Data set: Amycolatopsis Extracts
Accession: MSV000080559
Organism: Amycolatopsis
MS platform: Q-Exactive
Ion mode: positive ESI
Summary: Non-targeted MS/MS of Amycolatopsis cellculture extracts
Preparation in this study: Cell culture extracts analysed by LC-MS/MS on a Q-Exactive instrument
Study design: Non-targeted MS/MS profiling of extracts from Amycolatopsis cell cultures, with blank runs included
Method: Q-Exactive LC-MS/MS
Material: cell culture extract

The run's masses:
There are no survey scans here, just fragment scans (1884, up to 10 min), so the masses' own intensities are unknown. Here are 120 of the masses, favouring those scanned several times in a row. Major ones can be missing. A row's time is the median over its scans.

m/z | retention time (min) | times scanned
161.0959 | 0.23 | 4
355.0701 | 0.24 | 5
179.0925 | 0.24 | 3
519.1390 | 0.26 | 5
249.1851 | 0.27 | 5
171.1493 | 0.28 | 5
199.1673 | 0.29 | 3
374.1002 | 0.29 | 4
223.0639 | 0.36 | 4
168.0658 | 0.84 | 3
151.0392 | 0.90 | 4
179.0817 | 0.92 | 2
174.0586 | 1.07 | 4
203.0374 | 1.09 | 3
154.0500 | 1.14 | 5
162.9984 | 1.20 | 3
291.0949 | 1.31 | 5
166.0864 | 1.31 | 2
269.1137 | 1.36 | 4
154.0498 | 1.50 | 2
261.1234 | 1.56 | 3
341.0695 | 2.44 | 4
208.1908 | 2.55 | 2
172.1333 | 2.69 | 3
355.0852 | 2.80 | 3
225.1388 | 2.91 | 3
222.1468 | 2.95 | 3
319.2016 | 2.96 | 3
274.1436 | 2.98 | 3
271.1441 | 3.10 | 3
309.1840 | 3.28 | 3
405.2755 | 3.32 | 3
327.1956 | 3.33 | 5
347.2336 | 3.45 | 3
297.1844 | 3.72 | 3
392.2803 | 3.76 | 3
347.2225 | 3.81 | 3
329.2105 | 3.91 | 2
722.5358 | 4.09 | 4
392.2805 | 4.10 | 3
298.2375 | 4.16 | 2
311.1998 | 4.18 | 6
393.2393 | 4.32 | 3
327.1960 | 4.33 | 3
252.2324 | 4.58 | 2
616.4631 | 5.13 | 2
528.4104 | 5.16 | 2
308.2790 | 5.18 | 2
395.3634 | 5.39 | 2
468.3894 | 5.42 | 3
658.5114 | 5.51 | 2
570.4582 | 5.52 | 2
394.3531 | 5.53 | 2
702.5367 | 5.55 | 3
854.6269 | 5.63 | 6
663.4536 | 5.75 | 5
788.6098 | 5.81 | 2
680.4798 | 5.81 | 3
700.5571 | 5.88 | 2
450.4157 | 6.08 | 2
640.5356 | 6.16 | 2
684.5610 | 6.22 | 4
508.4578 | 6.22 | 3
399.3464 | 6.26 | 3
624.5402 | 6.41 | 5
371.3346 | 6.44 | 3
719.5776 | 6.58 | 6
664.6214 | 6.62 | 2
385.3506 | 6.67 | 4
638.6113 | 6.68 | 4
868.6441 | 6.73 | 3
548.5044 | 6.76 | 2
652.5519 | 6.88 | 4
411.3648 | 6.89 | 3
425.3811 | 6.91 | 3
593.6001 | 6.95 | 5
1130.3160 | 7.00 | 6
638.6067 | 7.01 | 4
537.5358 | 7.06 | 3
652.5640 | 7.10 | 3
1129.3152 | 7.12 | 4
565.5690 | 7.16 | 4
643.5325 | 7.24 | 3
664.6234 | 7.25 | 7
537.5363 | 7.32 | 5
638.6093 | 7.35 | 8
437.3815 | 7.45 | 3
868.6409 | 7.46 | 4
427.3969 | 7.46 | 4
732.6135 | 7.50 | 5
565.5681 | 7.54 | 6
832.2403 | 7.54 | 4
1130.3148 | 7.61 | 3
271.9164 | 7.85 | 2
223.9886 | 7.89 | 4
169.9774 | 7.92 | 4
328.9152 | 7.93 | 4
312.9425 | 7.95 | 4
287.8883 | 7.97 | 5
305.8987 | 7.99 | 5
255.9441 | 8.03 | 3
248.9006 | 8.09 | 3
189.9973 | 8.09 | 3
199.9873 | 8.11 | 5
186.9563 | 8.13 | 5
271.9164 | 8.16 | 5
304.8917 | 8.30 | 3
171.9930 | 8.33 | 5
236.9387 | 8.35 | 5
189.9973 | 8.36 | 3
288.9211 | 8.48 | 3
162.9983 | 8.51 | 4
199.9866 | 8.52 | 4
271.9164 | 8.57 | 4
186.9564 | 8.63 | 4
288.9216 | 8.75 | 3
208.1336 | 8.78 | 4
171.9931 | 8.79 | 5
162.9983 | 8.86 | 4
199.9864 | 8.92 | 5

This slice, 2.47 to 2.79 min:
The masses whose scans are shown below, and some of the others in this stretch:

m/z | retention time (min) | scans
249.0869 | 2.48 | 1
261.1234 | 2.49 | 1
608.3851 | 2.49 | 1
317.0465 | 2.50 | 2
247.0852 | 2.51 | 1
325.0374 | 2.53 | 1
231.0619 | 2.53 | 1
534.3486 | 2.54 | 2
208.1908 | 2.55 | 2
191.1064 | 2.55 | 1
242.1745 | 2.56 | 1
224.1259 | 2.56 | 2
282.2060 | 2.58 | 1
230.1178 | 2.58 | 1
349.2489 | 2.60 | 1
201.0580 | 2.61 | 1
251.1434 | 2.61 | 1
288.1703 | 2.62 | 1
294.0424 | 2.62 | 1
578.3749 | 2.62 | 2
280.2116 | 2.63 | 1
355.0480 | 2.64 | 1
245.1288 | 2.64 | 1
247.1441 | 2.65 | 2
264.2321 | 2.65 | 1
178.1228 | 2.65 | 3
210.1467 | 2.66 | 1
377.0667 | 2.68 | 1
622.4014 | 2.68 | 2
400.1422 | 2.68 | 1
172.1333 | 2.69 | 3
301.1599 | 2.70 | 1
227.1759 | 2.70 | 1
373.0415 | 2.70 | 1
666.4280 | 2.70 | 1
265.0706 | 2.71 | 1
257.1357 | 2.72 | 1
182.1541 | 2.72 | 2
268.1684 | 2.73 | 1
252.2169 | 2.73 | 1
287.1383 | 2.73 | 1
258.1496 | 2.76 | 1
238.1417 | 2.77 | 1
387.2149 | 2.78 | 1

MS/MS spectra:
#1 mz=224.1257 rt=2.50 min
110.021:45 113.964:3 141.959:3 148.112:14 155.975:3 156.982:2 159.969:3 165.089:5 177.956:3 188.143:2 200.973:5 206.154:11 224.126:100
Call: C10H19NNaO3+; most likely C10H19NO3 as [M+Na]+. No structure assigned.
Peaks: 110.021 C3H5NNaO2+ | 148.112 C10H14N+ | 165.089 C8H14NaO2+ | 224.126 C10H19NNaO3+ precursor

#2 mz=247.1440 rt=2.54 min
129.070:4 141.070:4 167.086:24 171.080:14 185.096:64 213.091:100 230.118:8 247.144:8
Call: Composition C14H19N2O2+; not identified further. Another ion of the same compound would help confirm this.
Peaks: 167.086 C13H11+ | 171.080 C12H11O+ | 185.096 C13H13O+ | 230.118 C14H16NO2+ | 247.144 C14H19N2O2+ precursor

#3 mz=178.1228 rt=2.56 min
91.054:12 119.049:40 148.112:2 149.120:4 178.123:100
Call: Composition C11H16NO+; not identified further.
Peaks: 91.054 C7H7+ | 119.049 C8H7O+ | 148.112 C10H14N+ | 178.123 C11H16NO+ precursor

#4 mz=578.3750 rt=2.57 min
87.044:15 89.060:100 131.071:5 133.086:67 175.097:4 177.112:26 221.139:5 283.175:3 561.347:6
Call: C25H56NO13+; most likely C25H52O13 as [M+NH4]+. No structure assigned. Likely class: Organooxygen compounds.
Peaks: 87.044 C4H7O2+ | 89.060 C4H9O2+ | 131.071 C6H11O3+ | 133.086 C6H13O3+ | 177.112 C8H17O4+ | 221.139 C10H21O5+ | 561.347 C25H53O13+

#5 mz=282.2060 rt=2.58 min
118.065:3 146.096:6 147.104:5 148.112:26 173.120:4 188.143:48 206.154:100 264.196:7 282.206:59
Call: C16H28NO3+; most likely C16H27NO3 as [M+H]+. No structure assigned. Likely class: Benzene and substituted derivatives.
Peaks: 146.096 C10H12N+ | 148.112 C10H14N+ | 188.143 C13H18N+ | 206.154 C13H20NO+ | 264.196 C16H26NO2+ | 282.206 C16H28NO3+ precursor

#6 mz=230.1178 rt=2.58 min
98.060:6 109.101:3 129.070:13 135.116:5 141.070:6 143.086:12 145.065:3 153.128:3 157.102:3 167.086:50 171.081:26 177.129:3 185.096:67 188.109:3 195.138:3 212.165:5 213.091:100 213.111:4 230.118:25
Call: Composition C14H16NO2+; not identified further.
Peaks: 98.060 C5H8NO+ | 129.070 C10H9+ | 141.070 C11H9+ | 143.086 C11H11+ | 167.086 C13H11+ | 171.081 C12H11O+ | 185.096 C13H13O+ | 213.091 C14H13O2+ | 230.118 C14H16NO2+ precursor

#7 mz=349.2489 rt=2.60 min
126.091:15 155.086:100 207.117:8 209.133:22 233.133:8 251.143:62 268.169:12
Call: Fragments with one fitting formula: 155.086 C12H11+. Ranked ion formulas (unconfirmed): C20H33N2O3+ 0.12.

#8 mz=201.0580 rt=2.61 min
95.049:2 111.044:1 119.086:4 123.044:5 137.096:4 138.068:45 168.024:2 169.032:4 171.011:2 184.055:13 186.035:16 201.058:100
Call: C9H13O3S+; most likely C9H12O3S as [M+H]+. No structure assigned.
Ranked candidates for C9H12O3S [M+H]+: 1,4-dimethoxy-2-methylsulfinylbenzene, COc1ccc(OC)c(S(C)=O)c1, p=6% | 1,2-dimethoxy-4-methylsulfinylbenzene, COc1ccc(S(C)=O)cc1OC, p=6% | other, p=88%
Peaks: 95.049 C6H7O+ | 119.086 C9H11+ | 123.044 C7H7O2+ | 137.096 C9H13O+ | 138.068 C8H10O2+• | 169.032 C8H9O2S+ | 171.011 C7H7O3S+ | 184.055 C9H12O2S+• | 186.035 C8H10O3S+• | 201.058 C9H13O3S+ precursor

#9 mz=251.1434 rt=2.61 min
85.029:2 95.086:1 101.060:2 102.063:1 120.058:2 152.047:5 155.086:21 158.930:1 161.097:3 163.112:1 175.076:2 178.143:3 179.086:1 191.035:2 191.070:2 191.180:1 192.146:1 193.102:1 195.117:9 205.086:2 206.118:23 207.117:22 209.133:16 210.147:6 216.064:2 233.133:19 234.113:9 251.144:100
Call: Best ion formula, uncertain: C18H19O+. Another ion of the same compound would help confirm this.
Peaks: 95.086 C7H11+ | 155.086 C12H11+ | 161.097 C11H13O+ | 163.112 C11H15O+ | 179.086 C14H11+ | 193.102 C15H13+ | 195.117 C15H15+ | 207.117 C16H15+ | 209.133 C16H17+ | 233.133 C18H17+ | 251.144 C18H19O+ precursor

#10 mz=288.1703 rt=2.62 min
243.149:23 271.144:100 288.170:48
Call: C16H22N3O2+; most likely C16H21N3O2 as [M+H]+. No structure assigned.
Peaks: 243.149 C15H19N2O+ | 271.144 C16H19N2O2+ | 288.170 C16H22N3O2+ precursor

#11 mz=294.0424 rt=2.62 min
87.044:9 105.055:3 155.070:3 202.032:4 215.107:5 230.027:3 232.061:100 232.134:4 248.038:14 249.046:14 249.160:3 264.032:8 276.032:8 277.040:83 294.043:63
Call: Mass differences fit CH2O2 to 248.038. Ranked ion formulas (unconfirmed): C13H12NO5S+ 0.82. Top candidate: [M+H]+ of C13H11NO5S. Assuming C13H12NO5S+: peaks explained: 276.032 C13H10NO4S+, 264.032 C12H10NO4S+, 248.038 C12H10NO3S+, 232.061 C12H10NO4+, 87.044 C4H7O2+.

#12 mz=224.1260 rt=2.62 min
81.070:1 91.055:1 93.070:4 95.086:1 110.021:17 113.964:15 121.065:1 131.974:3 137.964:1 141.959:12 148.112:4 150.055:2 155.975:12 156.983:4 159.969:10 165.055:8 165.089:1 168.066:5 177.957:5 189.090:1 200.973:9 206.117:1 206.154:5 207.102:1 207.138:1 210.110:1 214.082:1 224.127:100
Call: C10H19NNaO3+; most likely C10H19NO3 as [M+Na]+. No structure assigned.

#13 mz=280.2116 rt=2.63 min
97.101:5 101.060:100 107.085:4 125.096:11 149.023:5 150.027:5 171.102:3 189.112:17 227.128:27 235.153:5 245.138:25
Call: Best ion formula, uncertain: C13H30NO5+.
Peaks: 97.101 C7H13+ | 101.060 C5H9O2+ | 125.096 C8H13O+ | 235.153 C11H23O5+

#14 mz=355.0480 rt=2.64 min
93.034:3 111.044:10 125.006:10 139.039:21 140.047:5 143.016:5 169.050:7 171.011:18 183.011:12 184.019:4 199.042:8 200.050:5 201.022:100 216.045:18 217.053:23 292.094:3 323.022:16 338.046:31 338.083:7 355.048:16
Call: Mass differences fit CH4O to 323.022. Ranked ion formulas (unconfirmed): C15H15O8S+ 0.55. Top candidate: [M+H]+ of C15H14O8S. Assuming C15H15O8S+: fragment formulas: 323.022 C14H11O7S+, 201.022 C8H9O4S+, 199.042 C9H11O3S+, 183.011 C8H7O3S+, 171.011 C7H7O3S+, 169.050 C8H9O4+, 143.016 C6H7O2S+, 139.039 C7H7O3+, 125.006 C6H5OS+, 111.044 C6H7O2+.

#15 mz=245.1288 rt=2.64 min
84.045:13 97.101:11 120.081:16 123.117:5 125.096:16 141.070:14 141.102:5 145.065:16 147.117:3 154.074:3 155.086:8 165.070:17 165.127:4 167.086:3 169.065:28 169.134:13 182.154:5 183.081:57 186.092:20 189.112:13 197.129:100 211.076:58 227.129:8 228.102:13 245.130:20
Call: Composition C14H17N2O2+; not identified further.
Ranked candidates for C14H16N2O2 [M+H]+: Cc1ccc(C)c(C=CC(N)=O)c1C=CC(N)=O, p=6% | Cc1ccc(C=CC(N)=O)c(C)c1C=CC(N)=O, p=5% | Cc1ccc(C=CC(N)=O)c(C=CC(N)=O)c1C, p=5% | 2-[1,2-diamino-2-(2-hydroxyphenyl)ethyl]phenol, NC(c1ccccc1O)C(N)c1ccccc1O, p=4% | other, p=80%
Peaks: 84.045 C4H6NO+ | 97.101 C7H13+ | 120.081 C8H10N+ | 125.096 C8H13O+ | 141.070 C11H9+ | 141.102 C7H13N2O+ | 145.065 C10H9O+ | 155.086 C12H11+ | 165.070 C13H9+ | 169.065 C12H9O+ | 183.081 C13H11O+ | 186.092 C12H12NO+ | 228.102 C14H14NO2+ | 245.130 C14H17N2O2+ precursor

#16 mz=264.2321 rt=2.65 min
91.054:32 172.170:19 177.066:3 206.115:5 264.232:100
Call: C17H30NO+; most likely C17H30NO as [M]+. No structure assigned. Likely class: Benzene and substituted derivatives.
Ranked candidates: C[N+](C)(CCCCCCCCO)Cc1ccccc1 as [M]+ (in silico), p=15% | 10-(benzylamino)decan-1-ol, OCCCCCCCCCCNCc1ccccc1 as [M+H]+, p=5% | other, p=80%
Peaks: 91.054 C7H7+ | 172.170 C10H22NO+ | 264.232 C17H30NO+ precursor

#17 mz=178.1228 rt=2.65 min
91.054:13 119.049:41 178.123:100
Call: Composition C11H16NO+; not identified further.
Peaks: 91.054 C7H7+ | 119.049 C8H7O+ | 178.123 C11H16NO+ precursor

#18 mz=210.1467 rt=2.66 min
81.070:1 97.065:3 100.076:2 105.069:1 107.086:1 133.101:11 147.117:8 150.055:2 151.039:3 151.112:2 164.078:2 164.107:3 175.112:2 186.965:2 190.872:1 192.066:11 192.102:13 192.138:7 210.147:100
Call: Not annotated.

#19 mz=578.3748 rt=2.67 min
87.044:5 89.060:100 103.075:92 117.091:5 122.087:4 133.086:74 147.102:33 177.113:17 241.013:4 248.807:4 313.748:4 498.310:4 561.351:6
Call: Tentatively COCCOCCOCCOCCOCCOCCOCCOCCOCCOCCOCCOCCO (C25H52O13, [M+NH4]+). Likely class: Organooxygen compounds.
Ranked candidates for C25H52O13 [M+NH4]+: COCCOCCOCCOCCOCCOCCOCCOCCOCCOCCOCCOCCO, p=70% | other, p=30%
Peaks: 87.044 C4H7O2+ | 89.060 C4H9O2+ | 103.075 C5H11O2+ | 117.091 C6H13O2+ | 133.086 C6H13O3+ | 147.102 C7H15O3+ | 177.113 C8H17O4+ | 561.351 C25H53O13+

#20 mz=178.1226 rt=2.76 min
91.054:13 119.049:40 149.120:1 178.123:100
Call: Composition C11H16NO+; not identified further.
Peaks: 91.054 C7H7+ | 119.049 C8H7O+ | 178.123 C11H16NO+ precursor

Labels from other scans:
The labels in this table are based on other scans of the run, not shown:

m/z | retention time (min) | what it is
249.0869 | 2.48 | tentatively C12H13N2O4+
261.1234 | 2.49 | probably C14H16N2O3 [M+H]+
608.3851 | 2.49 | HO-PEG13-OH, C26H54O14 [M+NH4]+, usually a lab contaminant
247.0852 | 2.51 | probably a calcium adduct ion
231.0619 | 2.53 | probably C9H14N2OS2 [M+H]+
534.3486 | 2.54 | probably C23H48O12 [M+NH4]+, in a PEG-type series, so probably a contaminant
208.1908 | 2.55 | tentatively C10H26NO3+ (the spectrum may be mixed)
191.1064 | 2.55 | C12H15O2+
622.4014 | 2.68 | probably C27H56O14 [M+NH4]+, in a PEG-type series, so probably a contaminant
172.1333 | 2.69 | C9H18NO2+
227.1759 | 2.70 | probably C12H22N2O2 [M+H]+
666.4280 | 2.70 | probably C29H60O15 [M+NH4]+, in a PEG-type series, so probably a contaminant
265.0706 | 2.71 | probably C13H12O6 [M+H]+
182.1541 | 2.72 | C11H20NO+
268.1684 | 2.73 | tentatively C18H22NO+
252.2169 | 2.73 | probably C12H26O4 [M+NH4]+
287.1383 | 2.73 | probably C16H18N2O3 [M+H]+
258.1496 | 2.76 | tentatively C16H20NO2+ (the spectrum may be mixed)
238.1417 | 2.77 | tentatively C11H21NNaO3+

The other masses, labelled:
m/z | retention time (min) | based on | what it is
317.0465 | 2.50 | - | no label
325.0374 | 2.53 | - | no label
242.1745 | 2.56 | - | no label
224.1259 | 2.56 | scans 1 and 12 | probably C10H19NO3 [M+Na]+
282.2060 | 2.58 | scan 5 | probably C16H27NO3 [M+H]+
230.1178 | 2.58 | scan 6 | C14H16NO2+
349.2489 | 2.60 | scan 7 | no label
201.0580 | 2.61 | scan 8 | probably C9H12O3S [M+H]+
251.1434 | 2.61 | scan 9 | tentatively C18H19O+
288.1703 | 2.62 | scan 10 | probably C16H21N3O2 [M+H]+
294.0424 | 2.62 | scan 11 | no label
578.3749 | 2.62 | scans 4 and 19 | tentatively COCCOCCOCCOCCOCCOCCOCCOCCOCCOCCOCCOCCO, C25H52O13 [M+NH4]+, usually a lab contaminant
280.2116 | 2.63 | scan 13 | tentatively C13H30NO5+
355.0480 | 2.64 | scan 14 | no label
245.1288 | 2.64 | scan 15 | C14H17N2O2+
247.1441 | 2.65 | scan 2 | probably C14H19N2O2+
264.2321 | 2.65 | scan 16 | probably C17H30NO [M]+
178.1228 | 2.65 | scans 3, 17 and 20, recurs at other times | C11H16NO+ (perhaps background, or a peak's tail)
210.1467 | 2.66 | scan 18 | no label
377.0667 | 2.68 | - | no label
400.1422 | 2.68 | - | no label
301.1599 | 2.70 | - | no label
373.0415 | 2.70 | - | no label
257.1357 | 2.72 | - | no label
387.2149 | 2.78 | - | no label